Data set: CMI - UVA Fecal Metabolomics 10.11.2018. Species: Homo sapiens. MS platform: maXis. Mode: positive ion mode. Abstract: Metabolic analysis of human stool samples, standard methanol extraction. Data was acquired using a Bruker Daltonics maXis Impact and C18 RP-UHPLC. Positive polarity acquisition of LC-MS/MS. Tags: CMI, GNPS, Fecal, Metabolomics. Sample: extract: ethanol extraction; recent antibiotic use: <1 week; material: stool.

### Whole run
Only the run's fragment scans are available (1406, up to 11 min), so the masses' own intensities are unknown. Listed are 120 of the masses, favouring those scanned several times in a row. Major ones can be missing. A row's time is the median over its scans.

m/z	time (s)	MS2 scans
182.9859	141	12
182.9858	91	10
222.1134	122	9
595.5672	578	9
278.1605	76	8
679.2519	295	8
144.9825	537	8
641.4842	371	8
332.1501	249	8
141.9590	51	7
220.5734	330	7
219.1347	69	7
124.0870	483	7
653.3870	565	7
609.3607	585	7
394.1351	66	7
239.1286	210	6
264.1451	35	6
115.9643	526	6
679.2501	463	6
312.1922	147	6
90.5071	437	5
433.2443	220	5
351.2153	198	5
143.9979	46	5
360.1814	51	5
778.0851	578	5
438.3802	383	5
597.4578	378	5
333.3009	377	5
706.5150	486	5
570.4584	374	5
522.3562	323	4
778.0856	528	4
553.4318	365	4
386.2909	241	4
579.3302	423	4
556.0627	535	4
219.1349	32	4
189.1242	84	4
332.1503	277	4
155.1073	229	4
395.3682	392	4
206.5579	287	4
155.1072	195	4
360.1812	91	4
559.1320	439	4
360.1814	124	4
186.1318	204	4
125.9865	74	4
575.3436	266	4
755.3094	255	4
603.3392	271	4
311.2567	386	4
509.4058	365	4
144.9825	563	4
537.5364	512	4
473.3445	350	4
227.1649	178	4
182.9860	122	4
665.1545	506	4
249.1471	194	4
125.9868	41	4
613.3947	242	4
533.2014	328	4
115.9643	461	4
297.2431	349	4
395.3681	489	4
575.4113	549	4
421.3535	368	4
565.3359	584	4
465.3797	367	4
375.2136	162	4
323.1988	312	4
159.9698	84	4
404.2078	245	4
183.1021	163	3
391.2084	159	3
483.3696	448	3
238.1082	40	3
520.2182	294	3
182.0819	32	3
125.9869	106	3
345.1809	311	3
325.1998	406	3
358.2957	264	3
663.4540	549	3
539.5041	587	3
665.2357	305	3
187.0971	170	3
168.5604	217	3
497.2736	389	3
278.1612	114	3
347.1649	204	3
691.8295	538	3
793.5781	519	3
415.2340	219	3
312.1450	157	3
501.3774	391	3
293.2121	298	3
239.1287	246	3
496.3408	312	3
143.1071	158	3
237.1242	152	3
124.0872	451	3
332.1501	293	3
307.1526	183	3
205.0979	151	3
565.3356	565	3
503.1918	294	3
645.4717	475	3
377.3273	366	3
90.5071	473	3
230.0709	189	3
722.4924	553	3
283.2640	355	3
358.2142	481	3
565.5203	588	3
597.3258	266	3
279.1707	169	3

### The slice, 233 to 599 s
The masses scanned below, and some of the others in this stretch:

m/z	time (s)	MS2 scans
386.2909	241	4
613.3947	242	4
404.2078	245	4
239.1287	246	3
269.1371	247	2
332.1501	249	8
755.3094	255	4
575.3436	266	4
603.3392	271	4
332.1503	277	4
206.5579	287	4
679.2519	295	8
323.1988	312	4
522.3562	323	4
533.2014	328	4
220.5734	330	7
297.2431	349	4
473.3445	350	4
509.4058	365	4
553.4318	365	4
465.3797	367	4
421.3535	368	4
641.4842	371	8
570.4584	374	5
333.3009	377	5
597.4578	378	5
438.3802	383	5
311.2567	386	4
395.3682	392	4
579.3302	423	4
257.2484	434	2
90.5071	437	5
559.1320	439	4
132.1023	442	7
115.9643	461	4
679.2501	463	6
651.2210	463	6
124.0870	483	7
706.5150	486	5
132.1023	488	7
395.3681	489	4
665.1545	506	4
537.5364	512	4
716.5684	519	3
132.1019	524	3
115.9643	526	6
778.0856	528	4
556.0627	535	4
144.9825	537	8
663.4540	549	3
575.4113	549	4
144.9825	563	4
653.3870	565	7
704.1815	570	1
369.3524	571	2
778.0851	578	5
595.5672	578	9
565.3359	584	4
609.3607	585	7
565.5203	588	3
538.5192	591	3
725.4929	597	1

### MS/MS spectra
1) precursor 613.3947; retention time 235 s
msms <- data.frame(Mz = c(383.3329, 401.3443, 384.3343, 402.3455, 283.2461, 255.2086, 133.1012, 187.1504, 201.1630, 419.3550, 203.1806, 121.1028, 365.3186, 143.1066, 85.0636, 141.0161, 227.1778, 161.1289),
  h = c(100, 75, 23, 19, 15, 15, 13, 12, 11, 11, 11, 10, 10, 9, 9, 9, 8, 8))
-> The ion is C33H57O10+. (p = 0.96). Class: Steroids and steroid derivatives. A better scan would help confirm this.
Peak assignments: 419.3550: C27H47O3+ | 401.3443: C27H45O2+ | 383.3329: C27H43O+ | 203.1806: C15H23+ | 201.1630: C15H21+ | 143.1066: C8H15O2+ | 133.1012: C10H13+ | 121.1028: C9H13+

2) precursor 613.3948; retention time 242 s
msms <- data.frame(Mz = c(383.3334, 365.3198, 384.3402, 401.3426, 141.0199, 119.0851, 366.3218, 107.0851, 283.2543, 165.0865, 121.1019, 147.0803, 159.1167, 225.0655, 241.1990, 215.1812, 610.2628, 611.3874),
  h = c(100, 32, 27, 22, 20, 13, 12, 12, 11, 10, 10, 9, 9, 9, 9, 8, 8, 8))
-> C33H57O10+; most likely C33H56O10 as [M+H]+. No structure assigned. (p = 0.81). Class: Steroids and steroid derivatives.
Structure candidates for C33H56O10 [M+H]+, most likely first: 38% cholestane-3,7,12,25-tetrol-3-glucuronide, CC(CCCC(C)(C)O)C1CCC2C3C(O)CC4CC(OC5OC(C(=O)O)C(O)C(O)C5O)CCC4(C)C3CC(O)C12C | 3% CC(CO)CCCC(C)C1CCC2C3C(O)CC4CC(OC5OC(C(=O)O)C(O)C(O)C5O)CCC4(C)C3CC(O)C12C (in silico) | 59% none of these
Peak assignments: 401.3426: C27H45O2+ | 384.3402: C27H44O+• | 383.3334: C27H43O+ | 215.1812: C16H23+ | 159.1167: C12H15+ | 147.0803: C10H11O+ | 141.0199: C6H5O4+ | 121.1019: C9H13+ | 119.0851: C9H11+ | 107.0851: C8H11+

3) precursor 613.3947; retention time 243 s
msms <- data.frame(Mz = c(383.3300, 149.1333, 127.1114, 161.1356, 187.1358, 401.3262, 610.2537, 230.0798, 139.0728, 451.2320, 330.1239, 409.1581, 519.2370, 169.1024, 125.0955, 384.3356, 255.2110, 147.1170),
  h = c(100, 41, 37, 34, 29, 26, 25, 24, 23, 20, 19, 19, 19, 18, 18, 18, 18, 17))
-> Best ion formula, uncertain: C33H57O10+.

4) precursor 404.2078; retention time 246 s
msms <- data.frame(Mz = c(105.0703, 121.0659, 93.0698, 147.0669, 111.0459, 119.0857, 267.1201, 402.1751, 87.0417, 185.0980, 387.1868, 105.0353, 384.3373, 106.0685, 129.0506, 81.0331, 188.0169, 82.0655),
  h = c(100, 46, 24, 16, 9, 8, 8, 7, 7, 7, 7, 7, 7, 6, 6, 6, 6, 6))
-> Best ion formula, uncertain: C22H30NO6+. A better scan would help confirm this. (p = 0.88).
Structure candidates for C22H26O6 [M+NH4]+, most likely first: 31% Cc1ccc(C2OC3COC(c4ccc(C)cc4)OC3C(C(O)CO)O2)cc1 | 69% none of these
Peak assignments: 185.0980: C13H13O+ | 147.0669: C6H11O4+ | 121.0659: C8H9O+ | 119.0857: C9H11+ | 105.0703: C8H9+ | 93.0698: C7H9+ | 81.0331: C5H5O+

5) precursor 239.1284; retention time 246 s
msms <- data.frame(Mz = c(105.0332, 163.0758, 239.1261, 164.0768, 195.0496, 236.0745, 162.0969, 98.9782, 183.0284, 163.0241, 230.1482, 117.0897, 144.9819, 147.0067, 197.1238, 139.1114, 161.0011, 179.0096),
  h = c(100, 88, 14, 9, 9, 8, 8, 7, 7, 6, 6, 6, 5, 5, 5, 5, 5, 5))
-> C13H19O4+; most likely C13H18O4 as [M+H]+. No structure assigned. (p = 0.93). Class: Benzene and substituted derivatives. A better scan would help confirm this.
Peak assignments: 239.1261: C13H19O4+ (precursor) | 163.0758: C10H11O2+ loss of C3H8O2 | 139.1114: C9H15O+ | 105.0332: C7H5O+

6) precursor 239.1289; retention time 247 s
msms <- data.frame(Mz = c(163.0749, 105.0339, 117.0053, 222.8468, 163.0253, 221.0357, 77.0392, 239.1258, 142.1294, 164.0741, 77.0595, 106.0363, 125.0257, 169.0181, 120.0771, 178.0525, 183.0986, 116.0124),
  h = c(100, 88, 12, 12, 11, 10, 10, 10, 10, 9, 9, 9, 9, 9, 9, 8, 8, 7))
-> C13H19O4+; most likely C13H18O4 as [M+H]+. No structure assigned. (p = 0.92). Class: Benzene and substituted derivatives. A better scan would help confirm this.
Structure candidates for C13H18O4 [M+H]+, most likely first: 17% 1-(2-hydroxypropoxy)propan-2-yl benzoate, CC(O)COCC(C)OC(=O)c1ccccc1 | 8% 1-(1-hydroxypropan-2-yloxy)propan-2-yl benzoate, CC(CO)OCC(C)OC(=O)c1ccccc1 | 8% 2-(2-hydroxypropoxy)propyl benzoate, CC(O)COC(C)COC(=O)c1ccccc1 | 5% 3-(3-hydroxypropoxy)propyl benzoate, O=C(OCCCOCCCO)c1ccccc1 | 4% 2-(1-hydroxypropan-2-yloxy)propyl benzoate, CC(CO)OC(C)COC(=O)c1ccccc1 | 58% none of these
Peak assignments: 239.1258: C13H19O4+ (precursor) | 163.0749: C10H11O2+ loss of C3H8O2 | 105.0339: C7H5O+ | 77.0595: C3H9O2+ | 77.0392: C6H5+

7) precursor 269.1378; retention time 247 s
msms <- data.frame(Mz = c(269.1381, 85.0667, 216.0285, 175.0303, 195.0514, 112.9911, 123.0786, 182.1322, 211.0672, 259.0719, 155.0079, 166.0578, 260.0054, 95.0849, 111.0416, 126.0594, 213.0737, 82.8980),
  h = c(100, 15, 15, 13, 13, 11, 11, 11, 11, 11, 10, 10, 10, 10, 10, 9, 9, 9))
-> Best ion formula, uncertain: C12H22NaO5+. This ion alone may not settle the call.

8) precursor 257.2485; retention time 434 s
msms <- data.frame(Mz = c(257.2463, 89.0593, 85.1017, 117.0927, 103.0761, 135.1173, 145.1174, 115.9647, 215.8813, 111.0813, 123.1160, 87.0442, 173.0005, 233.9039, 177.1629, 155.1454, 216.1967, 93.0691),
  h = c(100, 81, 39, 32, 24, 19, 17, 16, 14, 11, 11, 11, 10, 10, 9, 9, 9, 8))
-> The ion is C16H33O2+. (p = 0.99).
Structure candidates for C16H32O2 [M+H]+, most likely first: 6% Methyl pentadecanoate, CCCCCCCCCCCCCCC(=O)OC | 4% Ethyl myristate, CCCCCCCCCCCCCC(=O)OCC | 90% none of these
Peak assignments: 257.2463: C16H33O2+ (precursor) | 135.1173: C10H15+ | 123.1160: C9H15+ | 117.0927: C6H13O2+ | 111.0813: C7H11O+ | 103.0761: C5H11O2+ | 93.0691: C7H9+ | 87.0442: C4H7O2+ | 85.1017: C6H13+

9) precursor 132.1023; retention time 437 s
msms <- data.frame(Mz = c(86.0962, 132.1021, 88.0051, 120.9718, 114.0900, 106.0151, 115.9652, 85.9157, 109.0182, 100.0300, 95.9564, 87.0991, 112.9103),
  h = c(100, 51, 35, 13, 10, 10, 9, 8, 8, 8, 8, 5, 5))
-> C6H14NO2+; most likely C6H13NO2 as [M+H]+. No structure assigned. (p = 0.94).
Peak assignments: 132.1021: C6H14NO2+ (precursor) | 86.0962: C5H12N+ loss of CH2O2

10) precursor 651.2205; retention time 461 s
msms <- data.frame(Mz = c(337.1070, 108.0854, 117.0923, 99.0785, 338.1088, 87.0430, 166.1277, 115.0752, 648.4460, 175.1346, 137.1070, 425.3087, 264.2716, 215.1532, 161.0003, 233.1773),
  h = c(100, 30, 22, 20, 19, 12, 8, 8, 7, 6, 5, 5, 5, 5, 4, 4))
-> The ion is C36H36NaO10+. (p = 0.96).
Peak assignments: 233.1773: C12H25O4+ | 175.1346: C9H19O3+ | 117.0923: C6H13O2+ | 115.0752: C6H11O2+

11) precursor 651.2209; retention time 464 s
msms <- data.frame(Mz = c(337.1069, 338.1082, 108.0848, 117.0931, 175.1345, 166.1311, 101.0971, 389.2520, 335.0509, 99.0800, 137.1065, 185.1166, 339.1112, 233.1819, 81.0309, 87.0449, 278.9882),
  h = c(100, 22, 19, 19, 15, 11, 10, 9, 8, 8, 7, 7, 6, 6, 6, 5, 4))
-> The ion is C36H36NaO10+. (p = 0.96).
Peak assignments: 175.1345: C9H19O3+ | 101.0971: C6H13O+ | 99.0800: C6H11O+ | 87.0449: C4H7O2+ | 81.0309: C3H6NaO+

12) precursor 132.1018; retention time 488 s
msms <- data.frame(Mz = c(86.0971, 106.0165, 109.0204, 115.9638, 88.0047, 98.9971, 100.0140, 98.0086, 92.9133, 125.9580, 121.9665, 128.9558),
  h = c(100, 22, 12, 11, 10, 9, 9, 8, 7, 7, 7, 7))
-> C6H14NO2+; most likely C6H13NO2 as [M+H]+. No structure assigned. (p = 0.94). Class: Carboxylic acids and derivatives.
Structure candidates for C6H13NO2 [M+H]+, most likely first: 50% Leucine, CC(C)CC(N)C(=O)O | 7% Isoleucine, CCC(C)C(N)C(=O)O | 43% none of these
Peak assignments: 86.0971: C5H12N+ loss of CH2O2

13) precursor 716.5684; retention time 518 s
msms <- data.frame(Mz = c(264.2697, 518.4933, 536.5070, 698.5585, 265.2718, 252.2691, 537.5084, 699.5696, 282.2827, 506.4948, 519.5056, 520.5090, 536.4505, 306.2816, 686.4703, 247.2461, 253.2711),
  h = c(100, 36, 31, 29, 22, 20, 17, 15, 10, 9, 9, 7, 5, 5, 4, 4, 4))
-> C40H78NO9+; most likely C40H77NO9 as [M+H]+. No structure assigned. (p = 0.97). Class: Sphingolipids.
Peak assignments: 698.5585: C40H76NO8+ loss of H2O | 537.5084: C38H65O+ | 536.5070: C34H66NO3+ | 536.4505: C29H62NO7+ | 520.5090: C34H66NO2+ | 518.4933: C34H64NO2+ | 506.4948: C33H64NO2+ | 306.2816: C20H36NO+ | 264.2697: C18H34N+ | 252.2691: C17H34N+

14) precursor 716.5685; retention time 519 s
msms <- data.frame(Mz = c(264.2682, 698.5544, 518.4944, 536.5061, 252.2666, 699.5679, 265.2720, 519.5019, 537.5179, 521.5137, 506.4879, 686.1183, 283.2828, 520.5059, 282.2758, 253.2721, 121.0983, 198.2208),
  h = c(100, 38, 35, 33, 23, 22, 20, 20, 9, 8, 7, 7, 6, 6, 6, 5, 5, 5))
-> C40H78NO9+; most likely C40H77NO9 as [M+H]+. No structure assigned. (p = 0.96). Class: Sphingolipids.
Peak assignments: 698.5544: C40H76NO8+ loss of H2O | 536.5061: C34H66NO3+ | 521.5137: C38H65+ | 518.4944: C34H64NO2+ | 264.2682: C18H34N+ | 198.2208: C13H28N+

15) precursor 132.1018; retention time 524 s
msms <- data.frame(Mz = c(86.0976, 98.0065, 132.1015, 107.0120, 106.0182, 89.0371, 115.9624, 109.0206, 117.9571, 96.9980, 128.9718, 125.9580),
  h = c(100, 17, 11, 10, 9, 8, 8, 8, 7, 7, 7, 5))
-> C6H14NO2+; most likely C6H13NO2 as [M+H]+. No structure assigned. (p = 0.92). Class: Carboxylic acids and derivatives.
Peak assignments: 132.1015: C6H14NO2+ (precursor) | 86.0976: C5H12N+ loss of CH2O2

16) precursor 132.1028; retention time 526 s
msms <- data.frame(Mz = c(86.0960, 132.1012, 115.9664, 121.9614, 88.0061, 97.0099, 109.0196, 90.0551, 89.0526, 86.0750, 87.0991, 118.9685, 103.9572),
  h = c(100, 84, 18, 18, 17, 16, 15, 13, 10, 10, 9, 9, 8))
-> C6H14NO2+; most likely C6H13NO2 as [M+H]+. No structure assigned. (p = 0.96). Class: Carboxylic acids and derivatives.
Structure candidates for C6H13NO2 [M+H]+, most likely first: 14% Leucine, CC(C)CC(N)C(=O)O | 6% Isoleucine, CCC(C)C(N)C(=O)O | 80% none of these
Peak assignments: 132.1012: C6H14NO2+ (precursor) | 90.0551: C3H8NO2+ loss of C3H6 | 86.0960: C5H12N+ loss of CH2O2

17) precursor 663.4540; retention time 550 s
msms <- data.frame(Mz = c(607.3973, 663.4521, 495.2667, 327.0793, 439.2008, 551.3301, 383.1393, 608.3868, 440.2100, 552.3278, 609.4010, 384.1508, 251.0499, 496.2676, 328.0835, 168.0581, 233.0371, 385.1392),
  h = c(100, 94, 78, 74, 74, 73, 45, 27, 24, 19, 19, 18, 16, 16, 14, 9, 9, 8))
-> C42H63O4P, [M+H]+: Tris(2,4-di-tert-butylphenyl)phosphate or an isomer (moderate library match). CC(C)(C)c1ccc(OP(=O)(Oc2ccc(C(C)(C)C)cc2C(C)(C)C)Oc2ccc(C(C)(C)C)cc2C(C)(C)C)c(C(C)(C)C)c1. Belongs to Organic acids and derivatives > Organic phosphoric acids and derivatives.
Peak assignments: 663.4521: C42H64O4P+ (precursor) | 607.3973: C38H56O4P+ loss of C4H8 | 551.3301: C34H48O4P+ | 495.2667: C30H40O4P+ | 440.2100: C26H33O4P+• | 383.1393: C22H24O4P+

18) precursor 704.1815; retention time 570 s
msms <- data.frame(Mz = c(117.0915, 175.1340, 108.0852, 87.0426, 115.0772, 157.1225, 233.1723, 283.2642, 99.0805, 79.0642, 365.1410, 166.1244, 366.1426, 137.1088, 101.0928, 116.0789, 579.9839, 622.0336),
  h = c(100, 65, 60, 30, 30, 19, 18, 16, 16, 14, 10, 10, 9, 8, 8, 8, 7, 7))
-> Fragments with one fitting formula: 166.1244 C10H16NO+, 137.1088 C8H13N2+. Formula: undetermined. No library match.

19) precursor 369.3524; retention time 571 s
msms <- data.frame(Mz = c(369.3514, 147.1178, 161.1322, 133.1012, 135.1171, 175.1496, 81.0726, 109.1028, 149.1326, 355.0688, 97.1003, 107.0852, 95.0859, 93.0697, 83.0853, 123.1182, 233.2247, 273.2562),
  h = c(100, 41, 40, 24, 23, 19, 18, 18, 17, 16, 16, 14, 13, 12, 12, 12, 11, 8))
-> The ion is C27H45+. (p = 1.00). Class: Steroids and steroid derivatives.
Peak assignments: 369.3514: C27H45+ (precursor) | 175.1496: C13H19+ | 161.1322: C12H17+ | 149.1326: C11H17+ | 147.1178: C11H15+ | 135.1171: C10H15+ | 133.1012: C10H13+ | 123.1182: C9H15+ | 109.1028: C8H13+ | 107.0852: C8H11+ | 97.1003: C7H13+ | 95.0859: C7H11+ | 93.0697: C7H9+ | 83.0853: C6H11+

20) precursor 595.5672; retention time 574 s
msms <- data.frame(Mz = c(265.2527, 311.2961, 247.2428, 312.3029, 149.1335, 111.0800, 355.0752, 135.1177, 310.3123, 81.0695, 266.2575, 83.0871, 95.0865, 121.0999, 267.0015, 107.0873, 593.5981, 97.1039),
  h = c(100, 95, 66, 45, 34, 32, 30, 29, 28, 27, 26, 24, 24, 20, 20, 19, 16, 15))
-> The ion is C38H75O4+. (p = 0.99).
Peak assignments: 311.2961: C20H39O2+ | 265.2527: C18H33O+ | 247.2428: C18H31+ | 149.1335: C11H17+ | 135.1177: C10H15+ | 111.0800: C7H11O+ | 95.0865: C7H11+ | 81.0695: C6H9+

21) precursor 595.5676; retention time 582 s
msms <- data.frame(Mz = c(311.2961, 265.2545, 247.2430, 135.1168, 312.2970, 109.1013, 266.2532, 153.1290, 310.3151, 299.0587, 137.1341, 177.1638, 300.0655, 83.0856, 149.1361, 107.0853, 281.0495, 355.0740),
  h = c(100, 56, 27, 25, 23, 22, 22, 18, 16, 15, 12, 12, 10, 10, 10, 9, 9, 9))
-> The ion is C38H75O4+. (p = 0.98). Class: Fatty Acyls.
Peak assignments: 311.2961: C20H39O2+ | 265.2545: C18H33O+ | 247.2430: C18H31+ | 177.1638: C13H21+ | 153.1290: C10H17O+ | 137.1341: C10H17+ | 135.1168: C10H15+ | 109.1013: C8H13+ | 107.0853: C8H11+ | 83.0856: C6H11+

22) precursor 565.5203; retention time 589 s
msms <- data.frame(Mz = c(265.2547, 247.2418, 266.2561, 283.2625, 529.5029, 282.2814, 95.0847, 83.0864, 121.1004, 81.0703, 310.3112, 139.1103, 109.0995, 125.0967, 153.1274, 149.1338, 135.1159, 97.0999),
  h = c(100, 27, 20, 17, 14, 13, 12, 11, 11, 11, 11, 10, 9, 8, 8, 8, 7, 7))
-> The ion is C36H69O4+. (p = 1.00).
Peak assignments: 529.5029: C36H65O2+ loss of 2 H2O | 283.2625: C18H35O2+ | 265.2547: C18H33O+ | 247.2418: C18H31+ | 153.1274: C10H17O+ | 149.1338: C11H17+ | 125.0967: C8H13O+ | 121.1004: C9H13+ | 95.0847: C7H11+ | 83.0864: C6H11+ | 81.0703: C6H9+

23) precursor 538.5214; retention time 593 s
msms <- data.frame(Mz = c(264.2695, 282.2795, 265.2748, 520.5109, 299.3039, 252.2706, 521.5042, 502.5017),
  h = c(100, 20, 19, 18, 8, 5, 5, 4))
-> The fragments point to ceramide: Cer 18:1;O2/16:0, C34H67NO3, [M+H]+.
Peak assignments: 520.5109: C34H66NO2+ loss of H2O | 502.5017: C34H64NO+ loss of 2 H2O | 282.2795: C18H36NO+ | 264.2695: C18H34N+ | 252.2706: C17H34N+

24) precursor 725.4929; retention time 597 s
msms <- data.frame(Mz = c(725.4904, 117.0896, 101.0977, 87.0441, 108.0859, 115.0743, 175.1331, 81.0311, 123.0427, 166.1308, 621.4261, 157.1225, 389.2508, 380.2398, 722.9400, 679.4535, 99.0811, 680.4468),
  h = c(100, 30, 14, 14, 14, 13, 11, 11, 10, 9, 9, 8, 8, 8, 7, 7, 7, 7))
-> Precursor loses C2H6O to 679.4535. Fragments with one fitting formula: 87.0441 C4H7O2+. Formula: undetermined. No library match.

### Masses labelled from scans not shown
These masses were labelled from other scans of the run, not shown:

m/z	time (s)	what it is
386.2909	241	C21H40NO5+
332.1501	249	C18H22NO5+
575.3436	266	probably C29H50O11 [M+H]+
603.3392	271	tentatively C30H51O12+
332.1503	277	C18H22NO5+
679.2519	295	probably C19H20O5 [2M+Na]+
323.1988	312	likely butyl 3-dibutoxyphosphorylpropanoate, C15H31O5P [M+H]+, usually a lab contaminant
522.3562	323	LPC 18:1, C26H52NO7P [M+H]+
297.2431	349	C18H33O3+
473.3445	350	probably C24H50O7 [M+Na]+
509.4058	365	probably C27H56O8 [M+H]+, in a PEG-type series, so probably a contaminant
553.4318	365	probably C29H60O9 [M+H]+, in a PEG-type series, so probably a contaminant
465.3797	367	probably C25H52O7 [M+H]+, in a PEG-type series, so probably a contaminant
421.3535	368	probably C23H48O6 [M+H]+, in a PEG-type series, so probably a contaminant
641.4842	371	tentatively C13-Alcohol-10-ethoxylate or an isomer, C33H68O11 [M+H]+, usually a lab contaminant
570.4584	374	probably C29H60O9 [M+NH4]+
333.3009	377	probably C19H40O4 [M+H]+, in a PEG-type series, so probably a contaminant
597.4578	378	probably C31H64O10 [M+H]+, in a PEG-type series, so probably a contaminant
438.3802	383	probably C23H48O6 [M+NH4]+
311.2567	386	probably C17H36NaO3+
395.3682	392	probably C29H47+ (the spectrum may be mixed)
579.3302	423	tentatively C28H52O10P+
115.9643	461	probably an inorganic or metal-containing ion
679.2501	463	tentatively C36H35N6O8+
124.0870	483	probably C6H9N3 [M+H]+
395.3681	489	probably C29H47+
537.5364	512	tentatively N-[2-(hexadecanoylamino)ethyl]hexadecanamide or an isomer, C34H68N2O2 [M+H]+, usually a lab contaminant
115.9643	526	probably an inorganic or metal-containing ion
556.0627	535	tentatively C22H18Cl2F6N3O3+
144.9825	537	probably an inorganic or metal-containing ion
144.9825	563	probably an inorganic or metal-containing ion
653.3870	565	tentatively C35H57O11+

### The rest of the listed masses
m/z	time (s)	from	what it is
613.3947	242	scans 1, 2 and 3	probably C33H56O10 [M+H]+
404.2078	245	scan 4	tentatively C22H30NO6+
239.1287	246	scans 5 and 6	probably C13H18O4 [M+H]+
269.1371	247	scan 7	tentatively C12H22NaO5+
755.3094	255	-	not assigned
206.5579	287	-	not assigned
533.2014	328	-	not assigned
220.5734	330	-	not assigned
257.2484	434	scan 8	C16H33O2+
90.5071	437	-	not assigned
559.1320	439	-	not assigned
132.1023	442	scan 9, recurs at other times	probably C6H13NO2 [M+H]+ (perhaps background, or a peak's tail)
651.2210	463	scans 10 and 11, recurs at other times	C36H36NaO10+ (perhaps background, or a peak's tail)
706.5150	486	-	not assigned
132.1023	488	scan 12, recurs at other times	probably C6H13NO2 [M+H]+ (perhaps background, or a peak's tail)
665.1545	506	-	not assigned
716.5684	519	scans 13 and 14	probably C40H77NO9 [M+H]+
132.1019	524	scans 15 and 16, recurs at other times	probably C6H13NO2 [M+H]+ (perhaps background, or a peak's tail)
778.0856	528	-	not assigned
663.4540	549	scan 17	tentatively Tris(2,4-di-tert-butylphenyl)phosphate or an isomer, C42H63O4P [M+H]+, usually a lab contaminant
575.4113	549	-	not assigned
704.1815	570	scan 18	not assigned
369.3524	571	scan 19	C27H45+
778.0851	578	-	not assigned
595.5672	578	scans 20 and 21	C38H75O4+
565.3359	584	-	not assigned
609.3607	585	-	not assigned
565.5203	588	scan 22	C36H69O4+
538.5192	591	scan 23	Cer 18:1;O2/16:0, C34H67NO3 [M+H]+
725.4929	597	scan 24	not assigned